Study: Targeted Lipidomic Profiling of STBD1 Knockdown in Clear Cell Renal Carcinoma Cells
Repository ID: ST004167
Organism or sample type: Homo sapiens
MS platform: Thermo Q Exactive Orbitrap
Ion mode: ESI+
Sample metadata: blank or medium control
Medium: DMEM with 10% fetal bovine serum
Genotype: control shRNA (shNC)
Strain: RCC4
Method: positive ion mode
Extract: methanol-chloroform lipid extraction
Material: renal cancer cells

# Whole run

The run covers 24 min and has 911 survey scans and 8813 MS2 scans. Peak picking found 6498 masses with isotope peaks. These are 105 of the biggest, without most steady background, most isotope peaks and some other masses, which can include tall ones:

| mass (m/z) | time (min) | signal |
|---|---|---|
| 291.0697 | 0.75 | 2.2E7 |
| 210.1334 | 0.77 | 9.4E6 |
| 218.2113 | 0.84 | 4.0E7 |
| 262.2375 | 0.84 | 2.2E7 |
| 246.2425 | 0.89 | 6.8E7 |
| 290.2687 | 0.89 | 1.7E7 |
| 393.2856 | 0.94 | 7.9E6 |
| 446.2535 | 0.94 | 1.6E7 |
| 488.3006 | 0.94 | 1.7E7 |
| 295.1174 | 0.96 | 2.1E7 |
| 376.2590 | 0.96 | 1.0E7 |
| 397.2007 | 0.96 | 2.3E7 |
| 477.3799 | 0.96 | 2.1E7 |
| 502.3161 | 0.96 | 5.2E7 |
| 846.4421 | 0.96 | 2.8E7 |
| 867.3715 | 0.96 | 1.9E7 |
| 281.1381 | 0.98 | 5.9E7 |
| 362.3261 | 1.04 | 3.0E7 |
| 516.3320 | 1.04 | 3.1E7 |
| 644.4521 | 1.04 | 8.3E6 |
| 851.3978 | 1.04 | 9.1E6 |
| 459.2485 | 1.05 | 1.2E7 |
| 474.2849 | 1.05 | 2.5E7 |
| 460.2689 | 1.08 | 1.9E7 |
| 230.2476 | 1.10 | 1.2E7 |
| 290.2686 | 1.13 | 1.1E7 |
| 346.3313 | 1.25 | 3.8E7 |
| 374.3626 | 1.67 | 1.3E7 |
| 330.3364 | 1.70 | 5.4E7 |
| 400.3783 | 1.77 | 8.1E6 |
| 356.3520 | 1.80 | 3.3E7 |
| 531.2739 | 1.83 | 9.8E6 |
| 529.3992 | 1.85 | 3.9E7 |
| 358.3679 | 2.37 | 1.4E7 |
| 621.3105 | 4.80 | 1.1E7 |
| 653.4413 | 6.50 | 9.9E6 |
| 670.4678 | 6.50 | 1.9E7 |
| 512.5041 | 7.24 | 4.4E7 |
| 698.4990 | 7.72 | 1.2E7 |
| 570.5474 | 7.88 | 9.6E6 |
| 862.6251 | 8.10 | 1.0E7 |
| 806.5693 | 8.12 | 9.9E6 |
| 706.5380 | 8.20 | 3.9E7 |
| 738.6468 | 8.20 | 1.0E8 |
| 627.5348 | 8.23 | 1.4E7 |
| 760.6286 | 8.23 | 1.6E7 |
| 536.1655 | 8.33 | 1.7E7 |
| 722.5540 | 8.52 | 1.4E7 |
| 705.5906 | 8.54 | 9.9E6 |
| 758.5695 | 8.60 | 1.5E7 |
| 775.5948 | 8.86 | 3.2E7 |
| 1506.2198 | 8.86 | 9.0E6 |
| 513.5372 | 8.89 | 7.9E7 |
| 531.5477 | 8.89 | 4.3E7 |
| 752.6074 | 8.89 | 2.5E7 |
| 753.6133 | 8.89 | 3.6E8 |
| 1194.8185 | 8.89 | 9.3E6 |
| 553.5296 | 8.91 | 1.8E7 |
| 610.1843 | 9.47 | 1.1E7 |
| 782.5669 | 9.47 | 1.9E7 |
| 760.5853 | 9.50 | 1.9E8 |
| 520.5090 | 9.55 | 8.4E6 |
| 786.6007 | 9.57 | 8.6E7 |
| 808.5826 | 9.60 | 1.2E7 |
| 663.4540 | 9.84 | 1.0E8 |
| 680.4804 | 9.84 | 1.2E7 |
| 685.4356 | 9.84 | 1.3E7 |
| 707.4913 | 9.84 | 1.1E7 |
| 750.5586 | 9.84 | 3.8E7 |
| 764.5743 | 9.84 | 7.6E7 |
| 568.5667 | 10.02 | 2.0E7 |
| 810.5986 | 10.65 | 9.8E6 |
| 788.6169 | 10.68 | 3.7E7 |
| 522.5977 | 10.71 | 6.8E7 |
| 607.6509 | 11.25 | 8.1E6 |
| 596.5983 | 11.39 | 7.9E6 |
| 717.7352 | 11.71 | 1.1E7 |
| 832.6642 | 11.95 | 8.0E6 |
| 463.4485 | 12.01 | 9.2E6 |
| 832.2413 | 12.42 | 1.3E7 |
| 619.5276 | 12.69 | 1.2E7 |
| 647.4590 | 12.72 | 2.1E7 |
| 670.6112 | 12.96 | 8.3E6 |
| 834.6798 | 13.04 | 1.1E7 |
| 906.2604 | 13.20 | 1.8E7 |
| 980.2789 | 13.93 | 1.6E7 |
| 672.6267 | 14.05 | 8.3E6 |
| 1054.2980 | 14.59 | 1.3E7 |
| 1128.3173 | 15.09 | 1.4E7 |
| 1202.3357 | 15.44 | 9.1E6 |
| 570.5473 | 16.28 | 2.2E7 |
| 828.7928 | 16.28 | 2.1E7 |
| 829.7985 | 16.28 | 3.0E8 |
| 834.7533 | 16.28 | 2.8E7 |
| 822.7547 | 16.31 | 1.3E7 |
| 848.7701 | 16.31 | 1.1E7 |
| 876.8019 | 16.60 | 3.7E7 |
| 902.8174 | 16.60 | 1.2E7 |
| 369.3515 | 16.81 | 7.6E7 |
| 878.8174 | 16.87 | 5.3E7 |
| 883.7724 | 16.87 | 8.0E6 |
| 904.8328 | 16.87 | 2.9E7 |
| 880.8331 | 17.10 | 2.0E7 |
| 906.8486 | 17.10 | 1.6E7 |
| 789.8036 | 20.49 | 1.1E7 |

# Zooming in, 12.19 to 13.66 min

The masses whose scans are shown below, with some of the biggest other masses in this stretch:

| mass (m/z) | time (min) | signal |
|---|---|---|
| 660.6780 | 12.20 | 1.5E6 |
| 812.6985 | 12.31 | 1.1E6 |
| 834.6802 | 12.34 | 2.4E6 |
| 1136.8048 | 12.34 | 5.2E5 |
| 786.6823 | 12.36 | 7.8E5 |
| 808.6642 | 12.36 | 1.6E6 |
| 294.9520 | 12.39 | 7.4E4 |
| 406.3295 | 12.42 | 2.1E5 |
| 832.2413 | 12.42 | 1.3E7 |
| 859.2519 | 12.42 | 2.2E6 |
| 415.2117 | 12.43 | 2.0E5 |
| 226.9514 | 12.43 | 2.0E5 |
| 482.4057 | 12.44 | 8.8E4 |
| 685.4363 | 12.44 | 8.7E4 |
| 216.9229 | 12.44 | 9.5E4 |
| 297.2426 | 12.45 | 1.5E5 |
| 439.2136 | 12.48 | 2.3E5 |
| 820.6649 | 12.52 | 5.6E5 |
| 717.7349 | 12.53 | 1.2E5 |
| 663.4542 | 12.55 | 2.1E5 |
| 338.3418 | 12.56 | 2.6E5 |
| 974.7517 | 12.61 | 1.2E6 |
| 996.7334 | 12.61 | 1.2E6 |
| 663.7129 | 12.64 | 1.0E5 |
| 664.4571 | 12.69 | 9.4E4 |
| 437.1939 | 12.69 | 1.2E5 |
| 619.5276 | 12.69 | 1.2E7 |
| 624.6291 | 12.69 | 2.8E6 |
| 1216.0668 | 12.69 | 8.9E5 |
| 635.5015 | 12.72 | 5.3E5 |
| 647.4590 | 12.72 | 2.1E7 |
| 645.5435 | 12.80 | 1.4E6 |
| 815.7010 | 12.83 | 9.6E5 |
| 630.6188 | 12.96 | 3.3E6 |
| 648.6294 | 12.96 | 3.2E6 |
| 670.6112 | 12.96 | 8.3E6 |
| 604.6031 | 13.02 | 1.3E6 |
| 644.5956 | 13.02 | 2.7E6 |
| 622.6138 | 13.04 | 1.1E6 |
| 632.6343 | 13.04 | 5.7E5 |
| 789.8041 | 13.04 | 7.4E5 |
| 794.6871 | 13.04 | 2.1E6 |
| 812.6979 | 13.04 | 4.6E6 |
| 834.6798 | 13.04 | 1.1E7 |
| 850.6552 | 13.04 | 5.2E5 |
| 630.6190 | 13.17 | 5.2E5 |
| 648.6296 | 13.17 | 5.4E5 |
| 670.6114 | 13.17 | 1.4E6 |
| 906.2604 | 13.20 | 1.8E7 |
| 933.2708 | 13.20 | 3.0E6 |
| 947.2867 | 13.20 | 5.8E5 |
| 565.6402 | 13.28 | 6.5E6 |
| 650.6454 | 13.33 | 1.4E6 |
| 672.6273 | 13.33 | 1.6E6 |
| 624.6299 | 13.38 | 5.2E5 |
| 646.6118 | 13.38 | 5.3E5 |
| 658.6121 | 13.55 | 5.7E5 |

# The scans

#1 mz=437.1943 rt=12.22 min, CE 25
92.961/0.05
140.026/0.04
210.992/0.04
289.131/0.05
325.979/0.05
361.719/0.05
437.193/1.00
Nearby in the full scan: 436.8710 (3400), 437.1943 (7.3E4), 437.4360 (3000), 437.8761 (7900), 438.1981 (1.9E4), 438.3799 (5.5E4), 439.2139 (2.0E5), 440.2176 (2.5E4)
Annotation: Tentative composition C24H30NaO6+. Another ion of the same compound would help confirm this.

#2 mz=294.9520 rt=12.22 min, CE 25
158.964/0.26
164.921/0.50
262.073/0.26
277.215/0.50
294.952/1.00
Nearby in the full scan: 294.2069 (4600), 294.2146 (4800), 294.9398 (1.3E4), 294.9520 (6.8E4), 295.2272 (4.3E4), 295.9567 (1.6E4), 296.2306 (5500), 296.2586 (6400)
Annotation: Reads as inorganic or metal-containing ion. A better scan would help confirm this. Confidence 0.78. The spectrum may be mixed.

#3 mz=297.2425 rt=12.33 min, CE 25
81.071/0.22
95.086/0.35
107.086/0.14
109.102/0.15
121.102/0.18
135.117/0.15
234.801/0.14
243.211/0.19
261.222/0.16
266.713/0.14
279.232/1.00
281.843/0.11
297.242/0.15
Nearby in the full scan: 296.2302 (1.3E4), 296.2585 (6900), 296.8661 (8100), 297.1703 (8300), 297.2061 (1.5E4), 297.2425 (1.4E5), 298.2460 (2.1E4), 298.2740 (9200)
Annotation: Ion formula C18H33O3+; adduct and structure open.

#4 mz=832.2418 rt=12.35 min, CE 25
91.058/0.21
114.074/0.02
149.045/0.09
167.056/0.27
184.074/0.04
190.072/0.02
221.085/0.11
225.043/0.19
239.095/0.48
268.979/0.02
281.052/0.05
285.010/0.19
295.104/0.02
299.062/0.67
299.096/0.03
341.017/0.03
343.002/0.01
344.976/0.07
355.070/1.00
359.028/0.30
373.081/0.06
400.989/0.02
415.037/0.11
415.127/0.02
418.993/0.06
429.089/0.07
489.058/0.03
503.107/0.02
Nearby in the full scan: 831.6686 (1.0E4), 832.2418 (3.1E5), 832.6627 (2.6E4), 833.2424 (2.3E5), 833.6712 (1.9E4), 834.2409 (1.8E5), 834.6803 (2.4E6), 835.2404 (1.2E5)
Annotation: Reads as siloxane background ion. Confidence 0.95.

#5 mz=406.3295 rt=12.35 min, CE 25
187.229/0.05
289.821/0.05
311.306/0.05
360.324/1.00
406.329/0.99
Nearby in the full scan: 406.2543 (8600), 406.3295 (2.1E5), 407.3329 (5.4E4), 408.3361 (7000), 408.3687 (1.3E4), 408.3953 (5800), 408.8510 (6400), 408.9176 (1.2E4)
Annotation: Tentative composition C23H45NNaO3+. A better scan would help confirm this.

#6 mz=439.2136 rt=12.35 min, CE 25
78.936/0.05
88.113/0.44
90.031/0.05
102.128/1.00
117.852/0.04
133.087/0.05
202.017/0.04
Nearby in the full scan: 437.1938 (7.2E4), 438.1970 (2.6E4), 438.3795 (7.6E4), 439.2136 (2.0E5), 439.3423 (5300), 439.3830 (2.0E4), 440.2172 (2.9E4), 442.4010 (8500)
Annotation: Small ions: 102.128 C6H16N+, 88.113 C5H14N+. Tentative formulas, best first: C27H27N4O2+, score 0.12.

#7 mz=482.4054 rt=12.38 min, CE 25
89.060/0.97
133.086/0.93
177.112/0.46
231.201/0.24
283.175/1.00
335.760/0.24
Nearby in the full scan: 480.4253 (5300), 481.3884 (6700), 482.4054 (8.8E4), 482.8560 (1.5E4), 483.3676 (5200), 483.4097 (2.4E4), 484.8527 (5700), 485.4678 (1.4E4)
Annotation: Ion C25H56NO7+, likely [M+NH4]+ of C25H52O7; structure open.

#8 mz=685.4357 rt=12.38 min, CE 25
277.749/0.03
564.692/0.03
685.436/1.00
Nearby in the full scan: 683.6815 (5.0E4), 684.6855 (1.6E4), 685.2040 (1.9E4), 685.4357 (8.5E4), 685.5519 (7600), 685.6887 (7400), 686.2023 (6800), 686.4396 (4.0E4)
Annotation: Ion formula C42H63NaO4P+; adduct and structure open. Another ion of the same compound would help confirm this.

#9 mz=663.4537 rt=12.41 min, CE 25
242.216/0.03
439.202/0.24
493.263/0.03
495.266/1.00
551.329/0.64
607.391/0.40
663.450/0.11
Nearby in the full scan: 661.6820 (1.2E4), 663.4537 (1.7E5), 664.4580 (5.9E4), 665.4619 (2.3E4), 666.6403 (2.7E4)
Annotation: Tentative formulas, best first: C44H59N2O3+, score 0.13.

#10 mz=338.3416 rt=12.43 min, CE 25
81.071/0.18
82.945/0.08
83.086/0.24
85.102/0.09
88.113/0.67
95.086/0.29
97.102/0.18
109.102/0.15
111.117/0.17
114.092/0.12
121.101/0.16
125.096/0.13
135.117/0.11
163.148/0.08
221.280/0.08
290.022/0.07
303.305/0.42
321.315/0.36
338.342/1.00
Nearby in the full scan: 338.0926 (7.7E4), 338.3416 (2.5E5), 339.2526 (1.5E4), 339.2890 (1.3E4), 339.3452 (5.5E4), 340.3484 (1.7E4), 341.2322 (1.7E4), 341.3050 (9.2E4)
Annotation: Probably FA 22:1 amide, C22H43NO, as [M+H]+. Confidence 0.82.
Peaks:
  338.342: C22H44NO+ precursor
  163.148: C12H19+
  135.117: C10H15+
  125.096: C8H13O+
  121.101: C9H13+
  114.092: C6H12NO+
  111.117: C8H15+
  109.102: C8H13+
  97.102: C7H13+
  95.086: C7H11+
  88.113: C5H14N+
  85.102: C6H13+
  83.086: C6H11+
  81.071: C6H9+

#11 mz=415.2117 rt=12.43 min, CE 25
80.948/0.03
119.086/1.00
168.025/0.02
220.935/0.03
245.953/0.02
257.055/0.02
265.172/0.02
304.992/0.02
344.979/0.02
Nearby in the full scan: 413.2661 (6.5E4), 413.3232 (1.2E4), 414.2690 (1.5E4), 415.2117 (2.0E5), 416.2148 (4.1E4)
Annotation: Ion formula C24H31O6+; adduct and structure open. A better scan would help confirm this. Confidence 0.96.
Peaks:
  119.086: C9H11+

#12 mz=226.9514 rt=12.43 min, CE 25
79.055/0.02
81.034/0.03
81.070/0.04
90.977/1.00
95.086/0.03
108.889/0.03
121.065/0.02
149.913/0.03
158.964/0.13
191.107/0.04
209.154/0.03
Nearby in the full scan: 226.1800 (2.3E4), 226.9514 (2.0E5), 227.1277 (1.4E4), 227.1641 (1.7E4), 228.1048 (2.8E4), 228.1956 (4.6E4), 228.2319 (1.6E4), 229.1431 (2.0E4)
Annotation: Reads as salt cluster ion. Confidence 0.97.

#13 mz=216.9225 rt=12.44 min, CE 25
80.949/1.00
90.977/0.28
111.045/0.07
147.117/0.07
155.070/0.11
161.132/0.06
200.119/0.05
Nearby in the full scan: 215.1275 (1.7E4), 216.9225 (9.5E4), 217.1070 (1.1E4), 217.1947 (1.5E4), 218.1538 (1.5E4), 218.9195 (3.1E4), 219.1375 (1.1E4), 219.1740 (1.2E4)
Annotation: Likely salt cluster ion: C2H2O4ClNa4+. Confidence 0.97.

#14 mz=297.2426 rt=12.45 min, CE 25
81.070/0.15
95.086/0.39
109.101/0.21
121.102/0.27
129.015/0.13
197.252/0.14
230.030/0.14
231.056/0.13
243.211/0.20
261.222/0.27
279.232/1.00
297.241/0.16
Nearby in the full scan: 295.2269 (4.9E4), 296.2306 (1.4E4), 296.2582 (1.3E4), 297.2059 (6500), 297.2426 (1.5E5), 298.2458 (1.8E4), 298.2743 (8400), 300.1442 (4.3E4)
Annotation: Ion formula C18H33O3+; adduct and structure open.

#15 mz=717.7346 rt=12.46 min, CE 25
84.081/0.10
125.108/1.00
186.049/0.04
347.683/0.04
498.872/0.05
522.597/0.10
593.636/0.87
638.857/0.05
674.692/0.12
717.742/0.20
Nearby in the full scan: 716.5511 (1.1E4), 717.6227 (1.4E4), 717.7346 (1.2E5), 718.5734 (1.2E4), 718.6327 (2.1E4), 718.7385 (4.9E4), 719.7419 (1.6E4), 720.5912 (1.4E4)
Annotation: Small ions: 125.108 C7H13N2+, 84.081 C5H10N+. Tentative formulas, best first: C46H93N4O+, score 0.08.

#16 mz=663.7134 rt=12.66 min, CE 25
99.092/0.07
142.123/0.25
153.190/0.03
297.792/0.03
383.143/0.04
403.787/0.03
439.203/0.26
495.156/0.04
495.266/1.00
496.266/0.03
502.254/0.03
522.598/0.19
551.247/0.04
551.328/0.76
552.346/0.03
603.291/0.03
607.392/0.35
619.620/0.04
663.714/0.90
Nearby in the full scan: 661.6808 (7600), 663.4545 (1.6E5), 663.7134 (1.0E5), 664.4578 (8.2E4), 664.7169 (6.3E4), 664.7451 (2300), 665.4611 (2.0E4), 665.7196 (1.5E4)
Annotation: Small ions: 142.123 C8H16NO+, 99.092 C5H11N2+. The spectrum may be mixed.

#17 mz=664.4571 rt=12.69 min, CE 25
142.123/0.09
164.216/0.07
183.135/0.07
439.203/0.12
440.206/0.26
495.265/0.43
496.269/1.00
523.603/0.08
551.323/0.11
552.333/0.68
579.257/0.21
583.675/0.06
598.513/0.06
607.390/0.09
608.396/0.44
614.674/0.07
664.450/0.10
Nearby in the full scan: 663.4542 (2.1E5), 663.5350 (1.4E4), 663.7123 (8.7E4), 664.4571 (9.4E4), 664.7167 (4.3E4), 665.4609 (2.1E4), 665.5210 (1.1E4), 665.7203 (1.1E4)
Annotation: Ion formula C42H64O4P+; adduct and structure open. What was isolated is the M+1 isotope of that ion.

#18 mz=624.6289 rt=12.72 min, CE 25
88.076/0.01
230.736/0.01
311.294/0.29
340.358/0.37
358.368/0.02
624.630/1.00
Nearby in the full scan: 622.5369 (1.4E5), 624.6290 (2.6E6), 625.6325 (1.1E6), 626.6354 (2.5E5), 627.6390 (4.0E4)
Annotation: Tentative composition C40H82NO3+. A better scan would help confirm this.

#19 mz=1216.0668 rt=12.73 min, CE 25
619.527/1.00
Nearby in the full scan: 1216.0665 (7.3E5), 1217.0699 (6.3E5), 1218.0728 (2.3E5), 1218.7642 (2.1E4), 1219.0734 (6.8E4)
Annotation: Ion formula C74H144NaO10+; adduct and structure open. Another ion of the same compound would help confirm this. Much of the strong signal is not assigned to this ion.

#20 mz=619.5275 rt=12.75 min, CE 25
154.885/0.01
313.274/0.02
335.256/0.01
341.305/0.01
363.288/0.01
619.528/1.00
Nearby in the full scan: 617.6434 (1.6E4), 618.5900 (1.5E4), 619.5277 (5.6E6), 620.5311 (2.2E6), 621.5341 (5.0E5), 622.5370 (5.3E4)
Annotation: Ion formula C37H72NaO5+; adduct and structure open.

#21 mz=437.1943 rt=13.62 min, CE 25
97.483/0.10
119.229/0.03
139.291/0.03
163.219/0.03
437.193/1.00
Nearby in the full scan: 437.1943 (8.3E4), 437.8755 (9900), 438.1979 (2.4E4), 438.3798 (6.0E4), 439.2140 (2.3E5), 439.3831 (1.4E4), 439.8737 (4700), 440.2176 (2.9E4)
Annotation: Tentative composition C24H30NaO6+. Another ion of the same compound would help confirm this.

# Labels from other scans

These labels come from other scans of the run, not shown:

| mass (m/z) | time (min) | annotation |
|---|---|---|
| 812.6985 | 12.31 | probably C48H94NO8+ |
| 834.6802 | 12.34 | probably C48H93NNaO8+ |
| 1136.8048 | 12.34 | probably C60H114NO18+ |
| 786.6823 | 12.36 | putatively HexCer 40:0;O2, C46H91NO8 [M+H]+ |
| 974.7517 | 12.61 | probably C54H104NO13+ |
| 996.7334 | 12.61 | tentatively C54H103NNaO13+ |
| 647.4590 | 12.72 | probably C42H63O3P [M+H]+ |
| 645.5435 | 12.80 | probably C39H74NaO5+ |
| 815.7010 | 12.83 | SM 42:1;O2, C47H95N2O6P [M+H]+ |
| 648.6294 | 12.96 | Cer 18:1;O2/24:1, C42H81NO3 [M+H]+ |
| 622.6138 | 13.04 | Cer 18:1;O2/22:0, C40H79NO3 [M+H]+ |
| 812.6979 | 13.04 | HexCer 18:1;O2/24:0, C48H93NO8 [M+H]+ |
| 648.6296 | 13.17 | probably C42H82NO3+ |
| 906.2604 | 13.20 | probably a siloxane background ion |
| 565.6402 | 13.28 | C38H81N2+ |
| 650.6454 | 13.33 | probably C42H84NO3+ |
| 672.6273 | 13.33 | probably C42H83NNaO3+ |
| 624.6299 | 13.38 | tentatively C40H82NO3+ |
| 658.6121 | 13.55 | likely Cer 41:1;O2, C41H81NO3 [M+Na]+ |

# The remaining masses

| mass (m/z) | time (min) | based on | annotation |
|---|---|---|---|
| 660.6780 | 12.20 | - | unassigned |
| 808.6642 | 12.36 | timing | probably [M+Na]+ of the molecule that gives 786.6823 (putatively HexCer 40:0;O2) |
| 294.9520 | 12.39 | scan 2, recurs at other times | probably an inorganic or metal-containing ion (perhaps background, or a peak's tail) |
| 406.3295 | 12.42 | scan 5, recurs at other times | tentatively C23H45NNaO3+ (perhaps background, or a peak's tail) |
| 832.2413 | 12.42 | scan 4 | probably a siloxane background ion |
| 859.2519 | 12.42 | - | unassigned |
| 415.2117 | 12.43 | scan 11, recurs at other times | probably C24H31O6+ (perhaps background, or a peak's tail) |
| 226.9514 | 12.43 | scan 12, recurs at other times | probably a salt cluster ion (perhaps background, or a peak's tail) |
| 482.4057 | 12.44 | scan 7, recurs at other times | probably C25H52O7 [M+NH4]+ (perhaps background, or a peak's tail) |
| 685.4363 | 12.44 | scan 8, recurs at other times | probably C42H63NaO4P+ (perhaps background, or a peak's tail) |
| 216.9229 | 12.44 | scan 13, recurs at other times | probably a salt cluster ion (perhaps background, or a peak's tail) |
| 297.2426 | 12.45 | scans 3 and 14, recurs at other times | probably C18H33O3+ (perhaps background, or a peak's tail) |
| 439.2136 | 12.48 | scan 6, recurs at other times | unassigned (perhaps background, or a peak's tail) |
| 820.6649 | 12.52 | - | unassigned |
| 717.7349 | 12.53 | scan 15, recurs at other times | unassigned (perhaps background, or a peak's tail) |
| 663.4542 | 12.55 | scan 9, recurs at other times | unassigned (perhaps background, or a peak's tail) |
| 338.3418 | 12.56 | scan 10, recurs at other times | likely FA 22:1 amide, C22H43NO [M+H]+, usually a lab contaminant (perhaps background, or a peak's tail) |
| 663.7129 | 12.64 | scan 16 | unassigned |
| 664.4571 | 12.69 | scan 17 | perhaps an isotope peak of C42H64O4P+ |
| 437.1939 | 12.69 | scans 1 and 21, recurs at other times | tentatively C24H30NaO6+ (perhaps background, or a peak's tail) |
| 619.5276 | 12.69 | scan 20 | probably C37H72NaO5+, which with 635.5015 and 1216.0668 fits [M+Na]+ of C37H72O5 |
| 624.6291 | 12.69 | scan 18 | tentatively C40H82NO3+ |
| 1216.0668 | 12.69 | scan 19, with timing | probably [2M+Na]+ of the molecule that gives 619.5276 (C37H72O5) |
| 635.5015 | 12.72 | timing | probably [M+K]+ of the molecule that gives 619.5276 (C37H72O5) |
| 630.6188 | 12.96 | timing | probably [M+H-H2O]+ of the molecule that gives 648.6294 (Cer 18:1;O2/24:1) |
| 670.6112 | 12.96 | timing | probably [M+Na]+ of the molecule that gives 648.6294 (Cer 18:1;O2/24:1) |
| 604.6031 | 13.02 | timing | probably [M+H-H2O]+ of the molecule that gives 622.6138 (Cer 18:1;O2/22:0) |
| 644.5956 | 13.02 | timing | probably [M+Na]+ of the molecule that gives 622.6138 (Cer 18:1;O2/22:0) |
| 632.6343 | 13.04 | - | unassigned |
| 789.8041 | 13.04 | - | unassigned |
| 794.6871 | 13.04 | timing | probably [M+H-H2O]+ of the molecule that gives 812.6979 (HexCer 18:1;O2/24:0) |
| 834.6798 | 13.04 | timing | probably [M+Na]+ of the molecule that gives 812.6979 (HexCer 18:1;O2/24:0) |
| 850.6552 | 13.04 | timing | probably [M+K]+ of the molecule that gives 812.6979 (HexCer 18:1;O2/24:0) |
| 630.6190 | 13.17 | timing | probably [M+H-H2O]+ of the molecule that gives 648.6296 (C42H81NO3) |
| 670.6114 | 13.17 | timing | probably [M+Na]+ of the molecule that gives 648.6296 (C42H81NO3) |
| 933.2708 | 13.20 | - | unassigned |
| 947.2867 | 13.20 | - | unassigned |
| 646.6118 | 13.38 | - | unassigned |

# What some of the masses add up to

- At 12.36 min, 2 masses probably come from one molecule, putatively HexCer 40:0;O2 (C46H91NO8): 786.6823 [M+H]+ and 808.6642 [M+Na]+.
- At 12.69 min, 3 masses probably come from one molecule, C37H72O5: 619.5276 [M+Na]+, 635.5015 [M+K]+ and 1216.0668 [2M+Na]+.
- At 12.96 min, 3 masses probably come from one molecule, Cer 18:1;O2/24:1 (C42H81NO3): 648.6294 [M+H]+, 670.6112 [M+Na]+ and 630.6188 [M+H-H2O]+.
- At 13.04 min, 4 masses probably come from one molecule, HexCer 18:1;O2/24:0 (C48H93NO8): 812.6979 [M+H]+, 834.6798 [M+Na]+, 850.6552 [M+K]+ and 794.6871 [M+H-H2O]+.
- At 13.04 min, 3 masses probably come from one molecule, Cer 18:1;O2/22:0 (C40H79NO3): 622.6138 [M+H]+, 644.5956 [M+Na]+ and 604.6031 [M+H-H2O]+.
- At 13.17 min, 3 masses probably come from one molecule, C42H81NO3: 648.6296 [M+H]+, 670.6114 [M+Na]+ and 630.6190 [M+H-H2O]+.